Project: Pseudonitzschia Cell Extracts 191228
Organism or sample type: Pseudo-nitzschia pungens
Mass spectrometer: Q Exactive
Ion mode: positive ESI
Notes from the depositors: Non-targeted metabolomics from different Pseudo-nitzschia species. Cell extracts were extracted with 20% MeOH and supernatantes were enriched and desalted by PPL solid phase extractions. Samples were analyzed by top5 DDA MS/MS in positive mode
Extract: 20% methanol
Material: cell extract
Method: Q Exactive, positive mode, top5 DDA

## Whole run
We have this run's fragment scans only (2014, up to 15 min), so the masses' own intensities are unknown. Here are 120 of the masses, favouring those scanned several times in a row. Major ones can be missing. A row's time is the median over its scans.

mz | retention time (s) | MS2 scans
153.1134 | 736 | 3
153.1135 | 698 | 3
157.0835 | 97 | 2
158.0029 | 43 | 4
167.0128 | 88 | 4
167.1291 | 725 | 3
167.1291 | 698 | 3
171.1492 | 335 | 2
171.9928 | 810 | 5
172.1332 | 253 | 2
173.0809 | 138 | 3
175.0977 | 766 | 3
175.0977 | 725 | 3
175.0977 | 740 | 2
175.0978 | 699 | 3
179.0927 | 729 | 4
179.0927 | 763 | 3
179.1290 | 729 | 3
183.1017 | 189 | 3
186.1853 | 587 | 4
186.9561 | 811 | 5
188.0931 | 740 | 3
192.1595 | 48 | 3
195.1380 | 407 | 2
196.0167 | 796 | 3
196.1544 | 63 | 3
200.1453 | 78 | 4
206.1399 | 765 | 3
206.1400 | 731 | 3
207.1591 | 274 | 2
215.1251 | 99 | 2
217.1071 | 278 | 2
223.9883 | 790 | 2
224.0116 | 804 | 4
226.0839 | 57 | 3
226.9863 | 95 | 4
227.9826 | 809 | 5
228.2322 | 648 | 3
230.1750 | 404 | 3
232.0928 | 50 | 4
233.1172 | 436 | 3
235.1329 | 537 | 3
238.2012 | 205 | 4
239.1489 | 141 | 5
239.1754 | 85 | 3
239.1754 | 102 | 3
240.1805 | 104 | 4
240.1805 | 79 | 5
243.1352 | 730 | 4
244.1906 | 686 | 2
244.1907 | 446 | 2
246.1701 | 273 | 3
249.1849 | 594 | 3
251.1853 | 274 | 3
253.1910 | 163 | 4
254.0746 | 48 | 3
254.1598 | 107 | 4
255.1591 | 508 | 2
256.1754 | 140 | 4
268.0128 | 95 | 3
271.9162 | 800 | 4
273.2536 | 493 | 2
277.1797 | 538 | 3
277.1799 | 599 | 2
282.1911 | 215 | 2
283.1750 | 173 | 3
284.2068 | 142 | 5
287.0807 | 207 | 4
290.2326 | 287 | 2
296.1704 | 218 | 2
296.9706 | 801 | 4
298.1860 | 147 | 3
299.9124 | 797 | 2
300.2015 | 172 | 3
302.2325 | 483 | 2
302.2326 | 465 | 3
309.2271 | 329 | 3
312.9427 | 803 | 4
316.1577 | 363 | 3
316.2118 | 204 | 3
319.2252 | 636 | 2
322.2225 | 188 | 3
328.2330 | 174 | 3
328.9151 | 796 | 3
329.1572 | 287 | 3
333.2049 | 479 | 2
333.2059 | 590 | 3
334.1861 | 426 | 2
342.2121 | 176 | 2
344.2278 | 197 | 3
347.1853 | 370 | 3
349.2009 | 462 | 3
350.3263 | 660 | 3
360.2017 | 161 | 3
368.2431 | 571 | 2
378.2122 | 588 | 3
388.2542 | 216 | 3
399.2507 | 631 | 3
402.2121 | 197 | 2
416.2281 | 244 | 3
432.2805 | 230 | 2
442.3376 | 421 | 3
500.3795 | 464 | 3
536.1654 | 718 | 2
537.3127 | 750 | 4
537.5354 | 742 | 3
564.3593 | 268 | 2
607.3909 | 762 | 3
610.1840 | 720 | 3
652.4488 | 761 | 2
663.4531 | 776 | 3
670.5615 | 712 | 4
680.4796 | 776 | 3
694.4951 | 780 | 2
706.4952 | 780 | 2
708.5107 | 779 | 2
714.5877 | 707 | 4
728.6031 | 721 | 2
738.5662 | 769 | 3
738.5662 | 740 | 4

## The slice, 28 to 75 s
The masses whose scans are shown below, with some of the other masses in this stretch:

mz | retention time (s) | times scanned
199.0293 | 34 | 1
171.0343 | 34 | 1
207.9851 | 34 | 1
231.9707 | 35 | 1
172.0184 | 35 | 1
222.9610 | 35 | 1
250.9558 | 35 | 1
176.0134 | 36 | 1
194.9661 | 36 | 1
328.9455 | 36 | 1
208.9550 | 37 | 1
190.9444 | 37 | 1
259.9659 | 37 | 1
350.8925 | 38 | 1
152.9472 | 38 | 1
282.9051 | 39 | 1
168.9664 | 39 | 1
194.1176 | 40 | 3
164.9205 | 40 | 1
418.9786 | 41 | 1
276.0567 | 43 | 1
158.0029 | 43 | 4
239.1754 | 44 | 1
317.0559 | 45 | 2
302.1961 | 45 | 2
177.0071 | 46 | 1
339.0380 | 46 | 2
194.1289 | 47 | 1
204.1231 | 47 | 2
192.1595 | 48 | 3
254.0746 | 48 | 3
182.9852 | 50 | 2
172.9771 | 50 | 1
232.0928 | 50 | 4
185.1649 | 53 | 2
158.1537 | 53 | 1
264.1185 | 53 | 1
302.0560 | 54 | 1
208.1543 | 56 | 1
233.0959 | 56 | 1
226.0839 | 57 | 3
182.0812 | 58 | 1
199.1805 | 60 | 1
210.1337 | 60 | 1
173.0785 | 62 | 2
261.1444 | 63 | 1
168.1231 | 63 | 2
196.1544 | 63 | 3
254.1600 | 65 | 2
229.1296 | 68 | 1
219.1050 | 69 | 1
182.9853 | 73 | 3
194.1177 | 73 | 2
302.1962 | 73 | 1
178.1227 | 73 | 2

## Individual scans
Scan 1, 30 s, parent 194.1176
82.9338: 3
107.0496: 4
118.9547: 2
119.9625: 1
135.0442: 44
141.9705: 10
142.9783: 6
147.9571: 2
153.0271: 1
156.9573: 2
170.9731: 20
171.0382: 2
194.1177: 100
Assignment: Composition C11H16NO2+; not identified further. This scan alone may not settle the call. Estimated probability 0.94.
Possible structures for C11H16NO2 [M]+ (probability):
(4-carboxyphenyl)methyl-trimethylazanium, C[N+](C)(C)Cc1ccc(C(=O)O)cc1 0.39
something else 0.61
Assigned peaks:
107.0496 C7H7O+ (loss of C4H9NO)
135.0442 C8H7O2+ (loss of C3H9N)
194.1177 C11H16NO2+ precursor

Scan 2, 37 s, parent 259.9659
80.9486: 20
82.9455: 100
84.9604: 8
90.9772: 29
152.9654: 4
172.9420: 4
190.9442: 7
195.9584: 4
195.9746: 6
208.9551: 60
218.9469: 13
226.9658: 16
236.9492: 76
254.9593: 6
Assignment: Reads as inorganic or metal-containing ion. Estimated probability 0.65.

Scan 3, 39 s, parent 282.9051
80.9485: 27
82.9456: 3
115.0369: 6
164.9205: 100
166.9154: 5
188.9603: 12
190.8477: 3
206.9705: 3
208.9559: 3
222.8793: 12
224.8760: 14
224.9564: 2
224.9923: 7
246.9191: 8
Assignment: Reads as inorganic or metal-containing ion. Estimated probability 0.80.

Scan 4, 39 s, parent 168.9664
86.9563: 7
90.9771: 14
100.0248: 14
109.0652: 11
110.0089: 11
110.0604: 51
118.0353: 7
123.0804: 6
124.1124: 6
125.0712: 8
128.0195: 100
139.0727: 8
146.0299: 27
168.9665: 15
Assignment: Formula: undetermined. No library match.

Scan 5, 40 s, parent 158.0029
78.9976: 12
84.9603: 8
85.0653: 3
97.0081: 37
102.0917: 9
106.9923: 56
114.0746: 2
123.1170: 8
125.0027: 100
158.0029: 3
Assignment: Formula: undetermined. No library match.

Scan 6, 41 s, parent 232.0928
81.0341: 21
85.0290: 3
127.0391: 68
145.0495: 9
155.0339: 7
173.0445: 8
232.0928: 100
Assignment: Fragments with one fitting formula: 155.0339 C7H7O4+, 145.0495 C6H9O4+, 127.0391 C6H7O3+. Formula: undetermined. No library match.

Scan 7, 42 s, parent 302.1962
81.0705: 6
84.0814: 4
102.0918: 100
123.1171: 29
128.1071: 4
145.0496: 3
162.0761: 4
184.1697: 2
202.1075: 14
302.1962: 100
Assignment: [M+H]+ of C15H27NO5; a weak lead is CC1(C)CC(OC(=O)CCC(=O)O)CC(C)(C)N1CCO or something close to it. Estimated probability 0.51.
Assigned peaks:
81.0705 C6H9+
84.0814 C5H10N+
102.0918 C5H12NO+
123.1171 C9H15+ (loss of C6H13NO5)
162.0761 C6H12NO4+ (loss of C9H16O)
202.1075 C9H16NO4+ (loss of C6H12O)
302.1962 C15H28NO5+ precursor

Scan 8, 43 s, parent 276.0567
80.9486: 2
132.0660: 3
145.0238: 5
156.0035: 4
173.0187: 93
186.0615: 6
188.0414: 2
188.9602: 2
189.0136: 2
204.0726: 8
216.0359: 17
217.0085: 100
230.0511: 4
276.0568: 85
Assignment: Losses from the precursor: C2H4O2 to 216.0359. Ranked ion formulas (unconfirmed): C10H15ClN3O2S+, score 0.54; C9H15N3O3PS+, score 0.15. The first would be C10H14ClN3O2S as [M+H]+. If C10H15ClN3O2S+: peaks explained: 217.0085 C9H10ClO2S+, 216.0359 C8H11ClN3S+, 173.0187 C8H10ClS+. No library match.

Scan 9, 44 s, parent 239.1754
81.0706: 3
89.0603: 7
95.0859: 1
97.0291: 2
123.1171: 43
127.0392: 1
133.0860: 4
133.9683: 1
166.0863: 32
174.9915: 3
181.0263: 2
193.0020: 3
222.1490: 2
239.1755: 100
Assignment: Tentatively 1-(2,2,6,6-tetramethylpiperidin-4-yl)pyrrolidine-2,5-dione, CC1(C)CC(N2C(=O)CCC2=O)CC(C)(C)N1 (C13H22N2O2, [M+H]+). Estimated probability 0.51.
Possible structures for C13H22N2O2 [M+H]+ (probability):
1-(2,2,6,6-tetramethylpiperidin-4-yl)pyrrolidine-2,5-dione, CC1(C)CC(N2C(=O)CCC2=O)CC(C)(C)N1 0.51
something else 0.49
Assigned peaks:
81.0706 C6H9+ (loss of C7H14N2O2)
97.0291 C5H5O2+ (loss of C8H18N2)
123.1171 C9H15+ (loss of C4H8N2O2)
166.0863 C9H12NO2+ (loss of C4H11N)
239.1755 C13H23N2O2+ precursor

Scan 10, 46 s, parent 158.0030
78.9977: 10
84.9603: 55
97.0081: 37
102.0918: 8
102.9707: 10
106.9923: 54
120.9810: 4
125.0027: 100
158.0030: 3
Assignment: Probably not a sample metabolite as such: calcium adduct ion, CaC6H4N3+. Estimated probability 0.67.

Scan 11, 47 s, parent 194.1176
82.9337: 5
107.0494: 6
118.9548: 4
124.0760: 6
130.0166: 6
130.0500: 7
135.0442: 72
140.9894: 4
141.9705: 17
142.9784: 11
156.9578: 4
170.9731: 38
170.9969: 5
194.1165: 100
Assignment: Best ion formula, uncertain: C11H16NO2+. This scan alone may not settle the call.

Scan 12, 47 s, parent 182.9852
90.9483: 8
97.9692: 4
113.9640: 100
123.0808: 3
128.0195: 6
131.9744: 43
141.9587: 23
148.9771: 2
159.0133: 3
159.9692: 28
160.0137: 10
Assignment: Reads as inorganic or metal-containing ion. Estimated probability 0.80.

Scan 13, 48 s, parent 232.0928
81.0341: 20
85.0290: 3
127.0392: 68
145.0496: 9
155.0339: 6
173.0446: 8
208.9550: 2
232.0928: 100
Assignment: Fragments with one fitting formula: 155.0339 C7H7O4+, 145.0496 C6H9O4+, 127.0392 C6H7O3+. Formula: undetermined. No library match.

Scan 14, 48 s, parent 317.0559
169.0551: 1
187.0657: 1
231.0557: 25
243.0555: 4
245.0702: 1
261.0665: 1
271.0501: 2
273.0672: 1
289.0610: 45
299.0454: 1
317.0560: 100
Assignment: Losses from the precursor: CO to 289.0610, C3H2O3 to 231.0557. Formula: undetermined. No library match.

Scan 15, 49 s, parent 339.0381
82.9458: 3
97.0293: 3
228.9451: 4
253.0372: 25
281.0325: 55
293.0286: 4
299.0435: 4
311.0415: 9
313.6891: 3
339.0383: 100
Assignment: Reads as metal adduct ion. Estimated probability 0.63.

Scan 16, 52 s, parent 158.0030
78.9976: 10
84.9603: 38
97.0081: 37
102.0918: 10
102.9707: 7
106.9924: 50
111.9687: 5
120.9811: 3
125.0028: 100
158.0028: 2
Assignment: Probably not a sample metabolite as such: calcium adduct ion, CaC6H4N3+. Estimated probability 0.67.

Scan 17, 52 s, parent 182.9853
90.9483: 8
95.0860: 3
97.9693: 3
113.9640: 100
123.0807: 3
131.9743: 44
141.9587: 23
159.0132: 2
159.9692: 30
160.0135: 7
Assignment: Reads as inorganic or metal-containing ion. Estimated probability 0.80.

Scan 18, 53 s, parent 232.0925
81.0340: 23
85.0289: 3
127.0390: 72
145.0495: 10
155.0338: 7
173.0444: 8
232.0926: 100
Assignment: Fragments with one fitting formula: 127.0390 C6H7O3+. Formula: undetermined. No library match.

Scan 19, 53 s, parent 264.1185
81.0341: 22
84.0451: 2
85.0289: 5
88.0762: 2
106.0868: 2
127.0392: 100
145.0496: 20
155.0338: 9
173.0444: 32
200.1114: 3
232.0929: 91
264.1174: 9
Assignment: Losses from the precursor: CH4O to 232.0929. Fragments with one fitting formula: 145.0496 C6H9O4+, 127.0392 C6H7O3+, 85.0289 C4H5O2+, 81.0341 C5H5O+. Formula: undetermined. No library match.

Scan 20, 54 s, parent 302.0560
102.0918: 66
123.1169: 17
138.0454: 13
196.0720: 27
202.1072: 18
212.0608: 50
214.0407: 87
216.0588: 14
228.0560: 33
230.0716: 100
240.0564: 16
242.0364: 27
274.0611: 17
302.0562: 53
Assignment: Losses from the precursor: CO to 274.0611, C2H4O2 to 242.0364, C2H2O3 to 228.0560. Fragments with one fitting formula: 102.0918 C5H12NO+. Formula: undetermined. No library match.

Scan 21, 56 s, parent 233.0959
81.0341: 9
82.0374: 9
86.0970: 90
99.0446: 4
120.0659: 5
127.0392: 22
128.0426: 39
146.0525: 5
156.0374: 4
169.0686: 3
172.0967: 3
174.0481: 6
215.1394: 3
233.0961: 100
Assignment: Fragments with one fitting formula: 127.0392 C6H7O3+, 120.0659 C4H10NO3+, 86.0970 C5H12N+, 81.0341 C5H5O+. Commonly read as 86.0970 (leucine or isoleucine immonium), though other structures fit. Formula: undetermined. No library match.

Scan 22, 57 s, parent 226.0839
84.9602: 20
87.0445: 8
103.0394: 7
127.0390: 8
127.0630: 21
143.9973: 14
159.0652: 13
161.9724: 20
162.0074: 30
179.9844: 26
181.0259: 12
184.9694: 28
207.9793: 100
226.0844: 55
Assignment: Losses from the precursor: C2H7N to 181.0259. Fragments with one fitting formula: 159.0652 C7H11O4+, 127.0390 C6H7O3+, 103.0394 C4H7O3+, 87.0445 C4H7O2+. Formula: undetermined. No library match.

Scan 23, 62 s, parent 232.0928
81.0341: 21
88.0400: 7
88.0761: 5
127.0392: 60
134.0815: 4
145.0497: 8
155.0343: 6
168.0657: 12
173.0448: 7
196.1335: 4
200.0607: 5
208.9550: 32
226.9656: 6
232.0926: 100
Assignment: Fragments with one fitting formula: 173.0448 C7H9O5+, 168.0657 C8H10NO3+, 155.0343 C7H7O4+, 145.0497 C6H9O4+, 134.0815 C5H12NO3+, 127.0392 C6H7O3+, 88.0761 C4H10NO+. Formula: undetermined. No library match.

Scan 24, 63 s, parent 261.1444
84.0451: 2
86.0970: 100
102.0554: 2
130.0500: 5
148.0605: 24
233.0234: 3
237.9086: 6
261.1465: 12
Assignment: Likely Leu-Glu, CC(C)CC(N)C(=O)NC(CCC(=O)O)C(=O)O or a close isomer (C11H20N2O5, [M+H]+). Estimated probability 0.88. Class: Carboxylic acids and derivatives.
Assigned peaks:
86.0970 C5H12N+ (loss of C6H9NO5)
130.0500 C5H8NO3+ (loss of C6H13NO2)
148.0605 C5H10NO4+ (loss of C6H11NO)
261.1465 C11H21N2O5+ precursor

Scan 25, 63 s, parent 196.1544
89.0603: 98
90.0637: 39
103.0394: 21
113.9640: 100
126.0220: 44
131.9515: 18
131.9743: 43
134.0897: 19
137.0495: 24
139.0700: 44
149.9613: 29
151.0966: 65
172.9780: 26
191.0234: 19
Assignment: Best ion formula, uncertain: C8H22NO4+. This spectrum alone may not be enough to confirm it.

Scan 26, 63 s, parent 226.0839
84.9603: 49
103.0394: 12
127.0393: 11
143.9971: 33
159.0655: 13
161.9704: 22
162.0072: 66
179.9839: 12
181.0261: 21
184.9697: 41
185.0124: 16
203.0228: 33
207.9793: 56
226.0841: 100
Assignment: Losses from the precursor: C2H7N to 181.0261. Fragments with one fitting formula: 159.0655 C7H11O4+, 127.0393 C6H7O3+, 103.0394 C4H7O3+. Formula: undetermined. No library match.

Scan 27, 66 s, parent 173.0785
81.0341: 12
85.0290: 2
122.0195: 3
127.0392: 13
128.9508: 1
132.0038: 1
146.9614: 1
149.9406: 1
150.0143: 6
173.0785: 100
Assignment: Best ion formula, uncertain: C6H14NaO4+. This scan alone may not settle the call.

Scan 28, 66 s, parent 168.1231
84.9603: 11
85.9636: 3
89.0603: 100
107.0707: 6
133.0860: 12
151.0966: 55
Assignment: [M+NH4]+ of C6H14O4, probably Triethylene glycol, OCCOCCOCCO. Estimated probability 0.81. Class: Organooxygen compounds.
Possible structures for C6H14O4 [M+NH4]+ (probability):
Triethylene glycol, OCCOCCOCCO 0.81
something else 0.19
Assigned peaks:
89.0603 C4H9O2+ from *CCOCCO
107.0707 C4H11O3+ from *OCCOCCO
133.0860 C6H13O3+ (loss of H2O + NH3)
151.0966 C6H15O4+ (loss of NH3)

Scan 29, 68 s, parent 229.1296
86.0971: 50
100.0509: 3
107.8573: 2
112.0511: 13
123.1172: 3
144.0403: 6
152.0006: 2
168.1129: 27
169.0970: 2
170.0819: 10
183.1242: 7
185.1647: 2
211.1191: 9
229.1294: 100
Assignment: Likely formula C9H16N4O3 ([M+H]+, ion C9H17N4O3+). Estimated probability 0.92.
Assigned peaks:
86.0971 C5H12N+ (loss of C4H5N3O3)
100.0509 C3H6N3O+ (loss of C6H11NO2)
112.0511 C4H6N3O+ (loss of C5H11NO2)
144.0403 C4H6N3O3+ (loss of C5H11N)
168.1129 C8H14N3O+ (loss of CH3NO2)
170.0819 C8H12NO3+ (loss of CH5N3)
183.1242 C8H15N4O+ (loss of CH2O2)
211.1191 C9H15N4O2+ (loss of H2O)
229.1294 C9H17N4O3+ precursor

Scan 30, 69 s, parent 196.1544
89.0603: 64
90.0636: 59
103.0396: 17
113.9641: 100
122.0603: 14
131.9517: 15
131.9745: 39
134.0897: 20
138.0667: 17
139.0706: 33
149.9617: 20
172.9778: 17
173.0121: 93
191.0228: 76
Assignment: Best ion formula, uncertain: C8H22NO4+. This spectrum alone may not be enough to confirm it. Some main peaks are unassigned, so the spectrum may be mixed.

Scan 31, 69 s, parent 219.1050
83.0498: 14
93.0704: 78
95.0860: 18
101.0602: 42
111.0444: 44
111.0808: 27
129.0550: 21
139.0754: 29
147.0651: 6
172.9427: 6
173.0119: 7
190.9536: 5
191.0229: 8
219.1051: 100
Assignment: Best ion formula, uncertain: C10H19O3S+. This spectrum alone may not be enough to confirm it. Estimated probability 0.70.
Assigned peaks:
83.0498 C5H7O+ (loss of C5H12O2S)
93.0704 C7H9+
95.0860 C7H11+ (loss of C3H8O3S)
101.0602 C5H9O2+ (loss of C5H10OS)
111.0444 C6H7O2+
111.0808 C7H11O+ (loss of C3H8O2S)
129.0550 C6H9O3+ (loss of C4H10S)
139.0754 C8H11O2+
219.1051 C10H19O3S+ precursor

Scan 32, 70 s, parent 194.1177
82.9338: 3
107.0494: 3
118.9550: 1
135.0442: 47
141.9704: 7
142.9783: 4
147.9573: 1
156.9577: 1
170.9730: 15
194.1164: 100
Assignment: Losses from the precursor: C3H9N to 135.0442. Fragments with one fitting formula: 107.0494 C7H7O+. Formula: undetermined. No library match.

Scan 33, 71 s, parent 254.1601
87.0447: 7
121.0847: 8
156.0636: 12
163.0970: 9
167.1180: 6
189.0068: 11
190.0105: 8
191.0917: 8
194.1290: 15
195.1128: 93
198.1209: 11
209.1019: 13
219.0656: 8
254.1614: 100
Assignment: Best ion formula, uncertain: C10H24NO6+. This scan alone may not settle the call. Some main peaks are unassigned, so the spectrum may be mixed.

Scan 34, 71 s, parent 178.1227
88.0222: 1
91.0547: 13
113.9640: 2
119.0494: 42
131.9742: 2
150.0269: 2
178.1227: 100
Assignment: Composition C11H16NO+; not identified further. Estimated probability 1.00.
Possible structures for C11H16NO [M]+ (probability):
trimethyl(phenacyl)azanium, C[N+](C)(C)CC(=O)c1ccccc1 0.51
something else 0.49
Assigned peaks:
91.0547 C7H7+ (loss of C4H9NO)
119.0494 C8H7O+ (loss of C3H9N)
178.1227 C11H16NO+ precursor

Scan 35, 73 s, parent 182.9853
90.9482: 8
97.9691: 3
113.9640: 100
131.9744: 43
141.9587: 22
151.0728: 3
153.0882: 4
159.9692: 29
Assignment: Reads as inorganic or metal-containing ion. Estimated probability 0.80.

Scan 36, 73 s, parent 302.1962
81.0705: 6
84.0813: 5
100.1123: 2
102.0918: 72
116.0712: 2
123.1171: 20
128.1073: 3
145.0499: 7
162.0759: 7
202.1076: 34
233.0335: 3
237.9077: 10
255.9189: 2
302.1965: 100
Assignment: [M+H]+ of C15H27NO5; a weak lead is CC1(C)CC(OC(=O)CCC(=O)O)CC(C)(C)N1CCO or something close to it. Estimated probability 0.50.
Assigned peaks:
81.0705 C6H9+
84.0813 C5H10N+
102.0918 C5H12NO+
123.1171 C9H15+ (loss of C6H13NO5)
128.1073 C7H14NO+ (loss of C8H14O4)
145.0499 C6H9O4+ (loss of C9H19NO)
162.0759 C6H12NO4+ (loss of C9H16O)
202.1076 C9H16NO4+ (loss of C6H12O)
302.1965 C15H28NO5+ precursor

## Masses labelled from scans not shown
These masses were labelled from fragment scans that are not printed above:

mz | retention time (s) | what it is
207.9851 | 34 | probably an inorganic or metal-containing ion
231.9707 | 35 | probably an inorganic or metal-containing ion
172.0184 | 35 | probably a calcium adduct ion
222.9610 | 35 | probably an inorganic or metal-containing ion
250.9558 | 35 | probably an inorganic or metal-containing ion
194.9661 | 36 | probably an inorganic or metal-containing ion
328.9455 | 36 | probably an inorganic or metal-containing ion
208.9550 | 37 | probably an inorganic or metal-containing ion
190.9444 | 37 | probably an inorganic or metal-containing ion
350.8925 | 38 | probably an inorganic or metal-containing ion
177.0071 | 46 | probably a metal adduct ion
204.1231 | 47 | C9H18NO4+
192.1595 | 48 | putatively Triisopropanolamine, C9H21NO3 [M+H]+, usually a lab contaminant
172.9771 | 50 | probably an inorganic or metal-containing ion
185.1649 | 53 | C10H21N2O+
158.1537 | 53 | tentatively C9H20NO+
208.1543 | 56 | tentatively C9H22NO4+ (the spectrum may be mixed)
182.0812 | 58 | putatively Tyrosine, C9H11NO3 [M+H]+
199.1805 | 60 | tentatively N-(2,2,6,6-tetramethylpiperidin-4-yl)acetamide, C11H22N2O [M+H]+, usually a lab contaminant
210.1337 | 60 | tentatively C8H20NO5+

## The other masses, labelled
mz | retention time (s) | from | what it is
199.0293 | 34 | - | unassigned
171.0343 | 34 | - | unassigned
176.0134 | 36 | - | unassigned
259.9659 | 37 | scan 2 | probably an inorganic or metal-containing ion
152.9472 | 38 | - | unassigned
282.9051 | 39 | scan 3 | probably an inorganic or metal-containing ion
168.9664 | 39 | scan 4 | unassigned
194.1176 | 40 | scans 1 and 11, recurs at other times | probably C11H16NO2+ (perhaps background, or a peak's tail)
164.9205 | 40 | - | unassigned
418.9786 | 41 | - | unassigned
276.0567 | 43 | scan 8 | unassigned
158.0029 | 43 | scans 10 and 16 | probably a calcium adduct ion
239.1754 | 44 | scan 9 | tentatively 1-(2,2,6,6-tetramethylpiperidin-4-yl)pyrrolidine-2,5-dione, C13H22N2O2 [M+H]+, usually a lab contaminant
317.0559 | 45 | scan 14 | unassigned
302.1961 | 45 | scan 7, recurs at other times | tentatively CC1(C)CC(OC(=O)CCC(=O)O)CC(C)(C)N1CCO or an isomer, C15H27NO5 [M+H]+, usually a lab contaminant (perhaps background, or a peak's tail)
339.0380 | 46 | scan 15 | probably a metal adduct ion
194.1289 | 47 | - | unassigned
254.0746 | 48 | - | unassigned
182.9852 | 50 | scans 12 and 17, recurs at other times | probably an inorganic or metal-containing ion (perhaps background, or a peak's tail)
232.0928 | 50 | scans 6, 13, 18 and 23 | unassigned
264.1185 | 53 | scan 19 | unassigned
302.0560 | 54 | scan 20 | unassigned
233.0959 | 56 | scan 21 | unassigned
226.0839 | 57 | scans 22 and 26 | unassigned
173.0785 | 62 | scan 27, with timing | probably [M+Na]+ of the molecule that gives 168.1231 (likely Triethylene glycol), usually a lab contaminant
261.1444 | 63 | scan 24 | likely Leu-Glu or an isomer, C11H20N2O5 [M+H]+
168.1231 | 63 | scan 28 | likely Triethylene glycol, C6H14O4 [M+NH4]+, usually a lab contaminant
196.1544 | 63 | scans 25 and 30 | tentatively C8H22NO4+
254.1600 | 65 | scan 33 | tentatively C10H24NO6+ (the spectrum may be mixed)
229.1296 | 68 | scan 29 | probably C9H16N4O3 [M+H]+
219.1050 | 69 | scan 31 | tentatively C10H19O3S+
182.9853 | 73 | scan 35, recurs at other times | probably an inorganic or metal-containing ion (perhaps background, or a peak's tail)
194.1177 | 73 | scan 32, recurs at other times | unassigned (perhaps background, or a peak's tail)
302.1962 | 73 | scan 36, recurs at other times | tentatively CC1(C)CC(OC(=O)CCC(=O)O)CC(C)(C)N1CCO or an isomer, C15H27NO5 [M+H]+, usually a lab contaminant (perhaps background, or a peak's tail)
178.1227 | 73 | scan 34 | C11H16NO+

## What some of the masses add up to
- At 63 s, 2 masses probably come from one molecule, likely Triethylene glycol (C6H14O4), usually a lab contaminant: 168.1231 [M+NH4]+ and 173.0785 [M+Na]+.